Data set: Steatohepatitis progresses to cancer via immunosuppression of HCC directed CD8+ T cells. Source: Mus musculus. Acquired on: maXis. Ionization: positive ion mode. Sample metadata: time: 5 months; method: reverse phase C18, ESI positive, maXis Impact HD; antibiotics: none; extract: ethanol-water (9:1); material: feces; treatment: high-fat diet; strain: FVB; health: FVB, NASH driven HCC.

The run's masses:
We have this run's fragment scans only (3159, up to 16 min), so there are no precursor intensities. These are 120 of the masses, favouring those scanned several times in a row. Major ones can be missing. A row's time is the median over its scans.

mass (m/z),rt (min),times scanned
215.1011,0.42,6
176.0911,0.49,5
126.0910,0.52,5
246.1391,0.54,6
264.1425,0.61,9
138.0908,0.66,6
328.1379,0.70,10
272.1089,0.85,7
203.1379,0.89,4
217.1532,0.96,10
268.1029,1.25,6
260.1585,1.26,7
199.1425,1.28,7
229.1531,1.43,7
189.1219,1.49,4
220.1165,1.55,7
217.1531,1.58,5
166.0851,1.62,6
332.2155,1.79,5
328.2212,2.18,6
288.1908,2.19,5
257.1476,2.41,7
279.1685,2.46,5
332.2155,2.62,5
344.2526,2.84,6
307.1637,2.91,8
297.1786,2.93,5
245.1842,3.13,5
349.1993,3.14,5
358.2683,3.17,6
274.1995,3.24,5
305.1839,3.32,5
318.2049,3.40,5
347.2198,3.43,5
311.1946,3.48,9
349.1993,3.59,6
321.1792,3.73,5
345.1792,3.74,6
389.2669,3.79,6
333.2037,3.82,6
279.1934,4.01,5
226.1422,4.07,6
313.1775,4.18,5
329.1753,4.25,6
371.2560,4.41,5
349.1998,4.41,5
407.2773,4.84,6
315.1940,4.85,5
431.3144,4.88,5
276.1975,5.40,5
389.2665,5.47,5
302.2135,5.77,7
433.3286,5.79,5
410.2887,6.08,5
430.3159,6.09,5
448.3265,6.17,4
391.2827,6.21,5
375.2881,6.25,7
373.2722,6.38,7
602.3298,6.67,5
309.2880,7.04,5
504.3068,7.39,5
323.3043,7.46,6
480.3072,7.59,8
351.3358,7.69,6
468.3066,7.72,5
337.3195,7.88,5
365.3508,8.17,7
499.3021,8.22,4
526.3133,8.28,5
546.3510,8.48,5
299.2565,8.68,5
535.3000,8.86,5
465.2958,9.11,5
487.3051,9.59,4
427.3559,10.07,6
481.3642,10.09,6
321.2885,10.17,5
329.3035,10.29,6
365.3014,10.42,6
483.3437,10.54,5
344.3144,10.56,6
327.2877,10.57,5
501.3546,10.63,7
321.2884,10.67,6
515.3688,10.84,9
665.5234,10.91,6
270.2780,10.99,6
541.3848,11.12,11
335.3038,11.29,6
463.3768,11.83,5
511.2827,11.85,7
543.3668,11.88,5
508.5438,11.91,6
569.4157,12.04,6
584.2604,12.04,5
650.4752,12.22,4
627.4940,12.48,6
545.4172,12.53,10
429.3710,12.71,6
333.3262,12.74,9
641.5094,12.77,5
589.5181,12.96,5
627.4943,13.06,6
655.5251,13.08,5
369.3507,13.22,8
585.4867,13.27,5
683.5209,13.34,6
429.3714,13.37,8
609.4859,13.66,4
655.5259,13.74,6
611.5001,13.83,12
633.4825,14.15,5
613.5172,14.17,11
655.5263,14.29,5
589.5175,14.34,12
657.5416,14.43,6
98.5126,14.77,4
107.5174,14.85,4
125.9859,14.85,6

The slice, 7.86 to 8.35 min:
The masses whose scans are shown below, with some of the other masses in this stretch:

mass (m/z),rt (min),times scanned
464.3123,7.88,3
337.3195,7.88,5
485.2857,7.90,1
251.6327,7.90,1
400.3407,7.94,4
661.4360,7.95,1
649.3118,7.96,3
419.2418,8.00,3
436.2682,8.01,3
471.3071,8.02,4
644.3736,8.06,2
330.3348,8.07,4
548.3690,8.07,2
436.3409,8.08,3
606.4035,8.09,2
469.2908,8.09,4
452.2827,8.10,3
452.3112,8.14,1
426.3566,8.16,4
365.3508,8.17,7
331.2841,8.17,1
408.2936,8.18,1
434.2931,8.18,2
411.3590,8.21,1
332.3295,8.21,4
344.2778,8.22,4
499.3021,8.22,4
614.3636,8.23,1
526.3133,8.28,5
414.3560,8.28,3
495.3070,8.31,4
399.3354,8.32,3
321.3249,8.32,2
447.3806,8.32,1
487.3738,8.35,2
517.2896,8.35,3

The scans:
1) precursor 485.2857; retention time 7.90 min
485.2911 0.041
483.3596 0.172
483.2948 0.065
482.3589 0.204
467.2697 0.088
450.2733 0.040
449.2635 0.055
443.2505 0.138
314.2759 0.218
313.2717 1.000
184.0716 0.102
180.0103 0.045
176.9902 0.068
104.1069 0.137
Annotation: Likely the lipid LPG 16:0 (C22H45O9P, [M+H]+).
Assigned peaks: 313.2717 C19H37O3+; 449.2635 C22H42O7P+; 485.2911 C22H46O9P+ precursor

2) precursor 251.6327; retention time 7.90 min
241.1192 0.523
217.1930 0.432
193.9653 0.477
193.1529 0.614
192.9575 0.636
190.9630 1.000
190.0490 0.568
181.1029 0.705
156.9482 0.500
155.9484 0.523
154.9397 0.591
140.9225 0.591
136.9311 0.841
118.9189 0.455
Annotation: Reads as inorganic or metal-containing ion. A better scan would help confirm this.

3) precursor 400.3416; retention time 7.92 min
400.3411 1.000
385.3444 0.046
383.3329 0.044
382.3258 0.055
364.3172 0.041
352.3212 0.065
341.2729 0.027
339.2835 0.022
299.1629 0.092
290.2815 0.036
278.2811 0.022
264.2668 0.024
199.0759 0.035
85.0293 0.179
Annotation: Best ion formula, uncertain: C23H46NO4+. Class: Fatty Acyls.
Assigned peaks: 85.0293 C4H5O2+; 264.2668 C18H34N+; 278.2811 C19H36N+; 290.2815 C20H36N+; 352.3212 C22H42NO2+; 364.3172 C23H42NO2+; 400.3411 C23H46NO4+ precursor

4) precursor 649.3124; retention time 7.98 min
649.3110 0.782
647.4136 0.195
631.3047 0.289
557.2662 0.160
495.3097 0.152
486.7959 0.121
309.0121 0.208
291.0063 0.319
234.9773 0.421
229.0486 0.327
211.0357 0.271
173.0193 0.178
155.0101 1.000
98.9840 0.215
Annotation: Losses from the precursor: H2O to 631.3047. Tentative formulas, best first: C27H54O15P+, score 0.35. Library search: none.

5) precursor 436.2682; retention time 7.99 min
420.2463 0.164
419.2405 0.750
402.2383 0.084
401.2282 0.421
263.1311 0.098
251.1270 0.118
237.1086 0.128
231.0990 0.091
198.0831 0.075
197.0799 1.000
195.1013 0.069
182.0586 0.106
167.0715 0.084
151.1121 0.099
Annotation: Likely formula C24H34O6 ([M+NH4]+, ion C24H38NO6+).
Assigned peaks: 151.1121 C10H15O+; 182.0586 C12H8NO+; 195.1013 C11H15O3+; 197.0799 C10H13O4+; 231.0990 C14H15O3+; 251.1270 C14H19O4+; 401.2282 C24H33O5+; 419.2405 C24H35O6+

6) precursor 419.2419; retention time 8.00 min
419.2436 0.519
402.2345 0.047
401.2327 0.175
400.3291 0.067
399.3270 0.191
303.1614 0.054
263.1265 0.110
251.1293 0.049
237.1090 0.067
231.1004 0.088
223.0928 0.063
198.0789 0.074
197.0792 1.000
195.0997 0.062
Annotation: Appears at about the same time as scan 5, and the two masses fit one molecule, C24H34O6, as [M+NH4]+ there and [M+H]+ here. That would make the ion C24H35O6+.
Assigned peaks: 195.0997 C11H15O3+; 197.0792 C10H13O4+; 231.1004 C14H15O3+; 263.1265 C15H19O4+; 401.2327 C24H33O5+; 419.2436 C24H35O6+ precursor

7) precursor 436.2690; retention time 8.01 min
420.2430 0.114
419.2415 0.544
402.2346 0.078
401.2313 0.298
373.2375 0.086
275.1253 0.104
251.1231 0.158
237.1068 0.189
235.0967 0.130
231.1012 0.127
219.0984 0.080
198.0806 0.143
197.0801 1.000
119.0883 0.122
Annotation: Best ion formula, uncertain: C24H38NO6+.
Assigned peaks: 197.0801 C10H13O4+; 231.1012 C14H15O3+; 235.0967 C13H15O4+; 275.1253 C16H19O4+; 373.2375 C23H33O4+; 401.2313 C24H33O5+; 419.2415 C24H35O6+

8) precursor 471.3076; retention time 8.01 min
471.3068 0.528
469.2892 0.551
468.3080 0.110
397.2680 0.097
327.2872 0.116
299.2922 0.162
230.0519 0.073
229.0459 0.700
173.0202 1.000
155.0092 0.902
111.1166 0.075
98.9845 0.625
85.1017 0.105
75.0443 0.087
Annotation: A weak lead: LPG O-16:0, C22H47O8P, [M+H]+.
Assigned peaks: 75.0443 C3H7O2+; 85.1017 C6H13+; 98.9845 H4O4P+; 111.1166 C8H15+; 155.0092 C3H8O5P+; 173.0202 C3H10O6P+; 229.0459 C6H14O7P+; 299.2922 C19H39O2+; 327.2872 C20H39O3+; 397.2680 C19H42O6P+; 471.3068 C22H48O8P+ precursor

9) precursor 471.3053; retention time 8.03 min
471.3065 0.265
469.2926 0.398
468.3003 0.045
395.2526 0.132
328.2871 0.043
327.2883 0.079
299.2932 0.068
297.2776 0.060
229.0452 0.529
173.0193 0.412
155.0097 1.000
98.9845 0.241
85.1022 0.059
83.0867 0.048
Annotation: A weak lead: LPG O-16:0, C22H47O8P, [M+H]+.
Assigned peaks: 85.1022 C6H13+; 98.9845 H4O4P+; 155.0097 C3H8O5P+; 173.0193 C3H10O6P+; 229.0452 C6H14O7P+; 297.2776 C19H37O2+; 299.2932 C19H39O2+; 327.2883 C20H39O3+; 395.2526 C19H40O6P+; 471.3065 C22H48O8P+ precursor

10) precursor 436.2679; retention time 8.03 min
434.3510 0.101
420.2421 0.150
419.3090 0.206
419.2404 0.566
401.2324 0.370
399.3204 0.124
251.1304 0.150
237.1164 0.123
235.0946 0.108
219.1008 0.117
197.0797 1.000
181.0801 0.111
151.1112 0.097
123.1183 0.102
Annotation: Best ion formula, uncertain: C24H38NO6+.
Assigned peaks: 151.1112 C10H15O+; 197.0797 C10H13O4+; 219.1008 C13H15O3+; 235.0946 C13H15O4+; 401.2324 C24H33O5+; 419.2404 C24H35O6+

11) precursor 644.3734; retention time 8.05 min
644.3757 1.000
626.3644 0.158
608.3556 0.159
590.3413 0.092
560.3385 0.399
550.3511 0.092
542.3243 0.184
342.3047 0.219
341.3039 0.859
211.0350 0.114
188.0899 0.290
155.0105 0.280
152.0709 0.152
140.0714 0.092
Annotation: Best ion formula, uncertain: C29H59NO12P+.
Assigned peaks: 140.0714 C7H10NO2+; 152.0709 C8H10NO2+; 155.0105 C3H8O5P+; 188.0899 C8H14NO4+; 211.0350 C6H12O6P+; 341.3039 C21H41O3+; 542.3243 C28H49NO7P+; 550.3511 C27H53NO8P+; 590.3413 C29H53NO9P+; 608.3556 C29H55NO10P+; 626.3644 C29H57NO11P+; 644.3757 C29H59NO12P+ precursor
Possible structures for C29H58NO12P [M+H]+ (probability): CCCCCCCCCCCCCCCCCC(=O)OCC(O)COP(=O)(O)OCCNCC1(O)OCC(O)C(O)C1O, p=0.20; CCCCCCCCCCCCCCCCCC(=O)OC(CO)COP(=O)(O)OCCNCC1(O)OCC(O)C(O)C1O, p=0.17; other, p=0.63

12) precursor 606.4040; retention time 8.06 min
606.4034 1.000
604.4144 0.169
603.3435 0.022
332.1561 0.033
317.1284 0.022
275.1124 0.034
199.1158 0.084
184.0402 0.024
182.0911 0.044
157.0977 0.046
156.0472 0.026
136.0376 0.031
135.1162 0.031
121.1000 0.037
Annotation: Small ions: 135.1162 C10H15+. Formula: undetermined. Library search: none.

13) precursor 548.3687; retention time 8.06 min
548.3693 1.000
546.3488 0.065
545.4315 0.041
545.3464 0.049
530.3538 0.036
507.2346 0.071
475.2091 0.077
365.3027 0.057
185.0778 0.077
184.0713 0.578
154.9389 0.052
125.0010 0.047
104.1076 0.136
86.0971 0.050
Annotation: A weak lead: LPC 20:2, C28H54NO7P, [M+H]+.
Assigned peaks: 86.0971 C5H12N+; 104.1076 C5H14NO+; 184.0713 C5H15NO4P+; 365.3027 C23H41O3+; 548.3693 C28H55NO7P+ precursor

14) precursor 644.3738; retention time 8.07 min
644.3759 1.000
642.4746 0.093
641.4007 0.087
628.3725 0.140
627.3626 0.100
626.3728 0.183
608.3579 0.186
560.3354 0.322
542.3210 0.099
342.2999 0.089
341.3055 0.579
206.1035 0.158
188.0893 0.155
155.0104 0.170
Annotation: Best ion formula, uncertain: C29H59NO12P+.

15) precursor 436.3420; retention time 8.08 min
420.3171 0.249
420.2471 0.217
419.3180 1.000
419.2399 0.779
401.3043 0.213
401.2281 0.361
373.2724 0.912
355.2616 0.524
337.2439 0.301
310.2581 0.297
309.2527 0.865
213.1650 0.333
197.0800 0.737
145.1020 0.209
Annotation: Best ion formula, uncertain: C26H46NO4+.

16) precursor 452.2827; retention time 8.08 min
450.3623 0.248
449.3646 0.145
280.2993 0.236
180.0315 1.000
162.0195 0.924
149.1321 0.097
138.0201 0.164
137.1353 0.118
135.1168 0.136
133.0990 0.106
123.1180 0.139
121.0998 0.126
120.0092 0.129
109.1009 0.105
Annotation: Tentatively CC(=O)NC(CS(=O)CC=C(C)CCC=C(C)CCC=C(C)CCC=C(C)C)C(=O)O (C25H41NO4S, [M+H]+).

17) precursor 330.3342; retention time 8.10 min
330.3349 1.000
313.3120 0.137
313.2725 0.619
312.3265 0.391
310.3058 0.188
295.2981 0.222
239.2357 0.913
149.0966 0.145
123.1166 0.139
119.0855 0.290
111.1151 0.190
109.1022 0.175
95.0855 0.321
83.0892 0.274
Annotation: Best ion formula, uncertain: C20H44NO2+.

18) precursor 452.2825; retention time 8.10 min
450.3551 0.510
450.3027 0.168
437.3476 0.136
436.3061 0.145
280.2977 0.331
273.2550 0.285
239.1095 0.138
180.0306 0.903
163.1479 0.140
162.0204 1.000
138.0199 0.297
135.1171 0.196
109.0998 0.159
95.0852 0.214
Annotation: Tentatively CC(=O)NC(CS(=O)CC=C(C)CCC=C(C)CCC=C(C)CCC=C(C)C)C(=O)O (C25H41NO4S, [M+H]+).
Assigned peaks: 95.0852 C7H11+; 109.0998 C8H13+; 135.1171 C10H15+; 162.0204 C5H8NO3S+; 163.1479 C12H19+; 180.0306 C5H10NO4S+; 239.1095 C13H19O2S+; 273.2550 C20H33+; 280.2977 C19H38N+
Possible structures for C25H41NO4S [M+H]+ (probability): CC(=O)NC(CS(=O)CC=C(C)CCC=C(C)CCC=C(C)CCC=C(C)C)C(=O)O, p=0.51; other, p=0.49

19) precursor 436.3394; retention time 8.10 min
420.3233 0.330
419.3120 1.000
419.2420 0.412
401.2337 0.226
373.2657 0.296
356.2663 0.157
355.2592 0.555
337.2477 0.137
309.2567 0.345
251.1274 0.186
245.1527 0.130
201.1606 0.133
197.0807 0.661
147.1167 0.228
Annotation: Best ion formula, uncertain: C26H46NO4+.
Assigned peaks: 147.1167 C11H15+; 197.0807 C10H13O4+; 251.1274 C14H19O4+; 309.2567 C23H33+; 355.2592 C24H35O2+; 419.3120 C26H43O4+

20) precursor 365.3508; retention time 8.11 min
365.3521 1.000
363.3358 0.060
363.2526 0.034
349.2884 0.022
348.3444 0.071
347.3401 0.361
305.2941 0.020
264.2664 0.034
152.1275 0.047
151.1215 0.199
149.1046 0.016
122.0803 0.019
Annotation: Likely formula C23H44N2O ([M+H]+, ion C23H45N2O+). A better scan would help confirm this.
Assigned peaks: 151.1215 C9H15N2+; 264.2664 C18H34N+; 305.2941 C20H37N2+; 347.3401 C23H43N2+; 365.3521 C23H45N2O+ precursor

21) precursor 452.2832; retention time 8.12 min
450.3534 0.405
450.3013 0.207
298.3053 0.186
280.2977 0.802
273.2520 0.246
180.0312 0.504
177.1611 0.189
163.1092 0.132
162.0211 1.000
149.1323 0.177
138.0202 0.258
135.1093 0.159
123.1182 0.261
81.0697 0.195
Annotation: Likely formula C25H41NO4S ([M+H]+, ion C25H42NO4S+). A better scan would help confirm this.
Assigned peaks: 81.0697 C6H9+; 138.0202 C3H8NO3S+; 149.1323 C11H17+; 162.0211 C5H8NO3S+; 180.0312 C5H10NO4S+; 280.2977 C19H38N+
Possible structures for C25H41NO4S [M+H]+ (probability): CC(=O)NC(CS(=O)CC=C(C)CCC=C(C)CCC=C(C)CCC=C(C)C)C(=O)O, p=0.34; other, p=0.66

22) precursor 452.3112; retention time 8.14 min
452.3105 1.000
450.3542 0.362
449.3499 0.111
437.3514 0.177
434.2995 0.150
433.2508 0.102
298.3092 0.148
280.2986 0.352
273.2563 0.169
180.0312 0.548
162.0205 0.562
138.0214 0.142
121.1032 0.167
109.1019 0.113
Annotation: Best ion formula, uncertain: C22H47NO6P+. A better scan would help confirm this.

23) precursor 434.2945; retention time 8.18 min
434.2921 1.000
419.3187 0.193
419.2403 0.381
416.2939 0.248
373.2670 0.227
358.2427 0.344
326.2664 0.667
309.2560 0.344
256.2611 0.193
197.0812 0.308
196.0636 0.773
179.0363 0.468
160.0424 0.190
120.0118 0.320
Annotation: Best ion formula, uncertain: C22H44NO5S+. A better scan would help confirm this.
Assigned peaks: 120.0118 C3H6NO2S+; 160.0424 C6H10NO2S+; 179.0363 C6H11O4S+; 196.0636 C6H14NO4S+; 197.0812 C10H13O4+; 256.2611 C16H34NO+; 326.2664 C19H36NO3+; 434.2921 C22H44NO5S+ precursor
Possible structures for C22H43NO5S [M+H]+ (probability): CCCCCCCCCCCCCCCC(=O)NC(CSCC(O)CO)C(=O)O, p=0.14; other, p=0.86

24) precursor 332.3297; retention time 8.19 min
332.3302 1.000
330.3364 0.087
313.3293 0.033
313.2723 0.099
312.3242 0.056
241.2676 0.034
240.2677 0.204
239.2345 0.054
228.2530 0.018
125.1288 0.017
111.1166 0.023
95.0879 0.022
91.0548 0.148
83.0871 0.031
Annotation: [M]+ of C23H42N; probably Benzyl-dimethyl-tetradecylammonium, CCCCCCCCCCCCCC[N+](C)(C)Cc1ccccc1 or a near isomer.

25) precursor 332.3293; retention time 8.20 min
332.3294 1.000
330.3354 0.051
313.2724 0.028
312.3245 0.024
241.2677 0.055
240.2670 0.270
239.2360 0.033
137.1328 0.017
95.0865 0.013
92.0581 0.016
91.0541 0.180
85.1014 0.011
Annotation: Tentatively Benzyl-dimethyl-tetradecylammonium, CCCCCCCCCCCCCC[N+](C)(C)Cc1ccccc1 or a related isomer (C23H42N, [M]+). Class: Benzene and substituted derivatives. A better scan would help confirm this.
Assigned peaks: 85.1014 C6H13+; 91.0541 C7H7+; 137.1328 C10H17+; 240.2670 C16H34N+; 332.3294 C23H42N+ precursor

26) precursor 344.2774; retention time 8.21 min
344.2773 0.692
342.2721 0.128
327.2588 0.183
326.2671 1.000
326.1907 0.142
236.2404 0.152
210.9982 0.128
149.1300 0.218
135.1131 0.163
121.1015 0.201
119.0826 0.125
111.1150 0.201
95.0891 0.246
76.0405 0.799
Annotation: Composition C19H38NO4+; not identified further.

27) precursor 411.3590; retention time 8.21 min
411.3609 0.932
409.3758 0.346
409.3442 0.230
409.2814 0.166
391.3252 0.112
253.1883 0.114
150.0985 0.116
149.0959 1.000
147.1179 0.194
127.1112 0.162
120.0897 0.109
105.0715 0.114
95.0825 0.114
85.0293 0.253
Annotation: Best ion formula, uncertain: C29H47O+. A better scan would help confirm this.

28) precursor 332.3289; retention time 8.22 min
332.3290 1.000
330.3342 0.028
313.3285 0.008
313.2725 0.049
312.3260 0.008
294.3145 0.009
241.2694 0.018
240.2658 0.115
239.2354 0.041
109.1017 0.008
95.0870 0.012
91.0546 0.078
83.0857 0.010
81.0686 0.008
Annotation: Tentatively Benzyl-dimethyl-tetradecylammonium, CCCCCCCCCCCCCC[N+](C)(C)Cc1ccccc1 or a related isomer (C23H42N, [M]+). A better scan would help confirm this.
Assigned peaks: 81.0686 C6H9+; 83.0857 C6H11+; 91.0546 C7H7+; 109.1017 C8H13+; 240.2658 C16H34N+; 294.3145 C20H40N+; 332.3290 C23H42N+ precursor

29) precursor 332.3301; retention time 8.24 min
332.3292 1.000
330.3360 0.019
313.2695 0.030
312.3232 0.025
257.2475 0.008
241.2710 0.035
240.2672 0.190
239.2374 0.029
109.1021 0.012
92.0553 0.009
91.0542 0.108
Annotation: Tentatively Benzyl-dimethyl-tetradecylammonium, CCCCCCCCCCCCCC[N+](C)(C)Cc1ccccc1 or a related isomer (C23H42N, [M]+). Class: Benzene and substituted derivatives. A better scan would help confirm this.
Assigned peaks: 91.0542 C7H7+; 109.1021 C8H13+; 240.2672 C16H34N+; 332.3292 C23H42N+ precursor

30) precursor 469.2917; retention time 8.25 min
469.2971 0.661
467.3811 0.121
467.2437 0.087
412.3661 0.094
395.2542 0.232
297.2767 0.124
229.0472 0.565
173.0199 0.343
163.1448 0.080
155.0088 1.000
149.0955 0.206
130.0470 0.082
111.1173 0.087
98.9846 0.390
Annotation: Small ions: 111.1173 C8H15+. Formula: undetermined. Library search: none.

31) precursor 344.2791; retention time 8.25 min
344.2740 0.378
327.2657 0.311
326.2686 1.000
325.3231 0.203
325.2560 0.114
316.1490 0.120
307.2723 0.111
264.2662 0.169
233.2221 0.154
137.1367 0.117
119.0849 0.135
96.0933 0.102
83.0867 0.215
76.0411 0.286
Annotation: Best ion formula, uncertain: C19H38NO4+.

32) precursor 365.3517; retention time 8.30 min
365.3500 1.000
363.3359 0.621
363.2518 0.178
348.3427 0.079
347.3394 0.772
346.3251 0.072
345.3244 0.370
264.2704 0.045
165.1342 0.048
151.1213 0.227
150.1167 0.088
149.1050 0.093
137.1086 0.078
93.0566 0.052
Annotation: Composition C23H45N2O+; not identified further. A better scan would help confirm this.

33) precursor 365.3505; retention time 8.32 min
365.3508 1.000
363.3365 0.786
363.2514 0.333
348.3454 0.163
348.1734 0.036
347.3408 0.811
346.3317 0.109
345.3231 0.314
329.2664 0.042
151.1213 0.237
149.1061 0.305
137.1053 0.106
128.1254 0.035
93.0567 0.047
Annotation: Likely formula C23H44N2O ([M+H]+, ion C23H45N2O+).

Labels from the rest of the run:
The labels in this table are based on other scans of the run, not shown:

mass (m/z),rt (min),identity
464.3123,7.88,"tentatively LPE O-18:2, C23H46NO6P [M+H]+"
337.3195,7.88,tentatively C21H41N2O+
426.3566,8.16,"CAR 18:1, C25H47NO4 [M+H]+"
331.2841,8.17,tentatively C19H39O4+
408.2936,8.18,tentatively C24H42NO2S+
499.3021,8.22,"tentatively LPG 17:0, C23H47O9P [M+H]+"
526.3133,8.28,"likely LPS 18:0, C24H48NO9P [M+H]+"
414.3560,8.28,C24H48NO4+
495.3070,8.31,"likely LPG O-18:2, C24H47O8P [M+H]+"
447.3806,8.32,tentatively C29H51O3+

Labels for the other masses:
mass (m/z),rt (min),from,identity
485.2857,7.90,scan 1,"likely LPG 16:0, C22H45O9P [M+H]+"
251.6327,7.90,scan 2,probably an inorganic or metal-containing ion
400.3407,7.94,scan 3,tentatively C23H46NO4+
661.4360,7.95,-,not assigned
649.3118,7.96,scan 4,not assigned
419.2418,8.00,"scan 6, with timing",probably [M+H]+ of the molecule that gives 436.2682 (C24H34O6)
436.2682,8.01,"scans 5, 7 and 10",probably C24H34O6 [M+NH4]+
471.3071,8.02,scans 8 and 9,"tentatively LPG O-16:0, C22H47O8P [M+H]+"
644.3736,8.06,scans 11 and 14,tentatively C29H59NO12P+
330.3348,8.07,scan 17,tentatively C20H44NO2+
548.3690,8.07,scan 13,"tentatively LPC 20:2, C28H54NO7P [M+H]+"
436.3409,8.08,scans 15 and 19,tentatively C26H46NO4+
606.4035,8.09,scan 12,not assigned
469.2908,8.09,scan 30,not assigned
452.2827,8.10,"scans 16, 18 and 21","tentatively CC(=O)NC(CS(=O)CC=C(C)CCC=C(C)CCC=C(C)CCC=C(C)C)C(=O)O, C25H41NO4S [M+H]+"
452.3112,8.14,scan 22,tentatively C22H47NO6P+
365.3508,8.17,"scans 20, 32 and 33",probably C23H44N2O [M+H]+
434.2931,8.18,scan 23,tentatively C22H44NO5S+
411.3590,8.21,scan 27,tentatively C29H47O+
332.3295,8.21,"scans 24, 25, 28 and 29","likely Benzyl-dimethyl-tetradecylammonium or an isomer, C23H42N [M]+, usually a lab contaminant"
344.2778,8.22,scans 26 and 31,probably C19H38NO4+
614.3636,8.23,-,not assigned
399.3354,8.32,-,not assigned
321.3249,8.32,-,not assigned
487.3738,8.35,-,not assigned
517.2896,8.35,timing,probably [M+Na]+ of the molecule that gives 495.3070 (likely LPG O-18:2)

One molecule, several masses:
- At 8.01 min, 2 masses probably come from one molecule, C24H34O6: 436.2682 [M+NH4]+ and 419.2418 [M+H]+.
- At 8.31 min, 2 masses probably come from one molecule, likely LPG O-18:2 (C24H47O8P): 495.3070 [M+H]+ and 517.2896 [M+Na]+.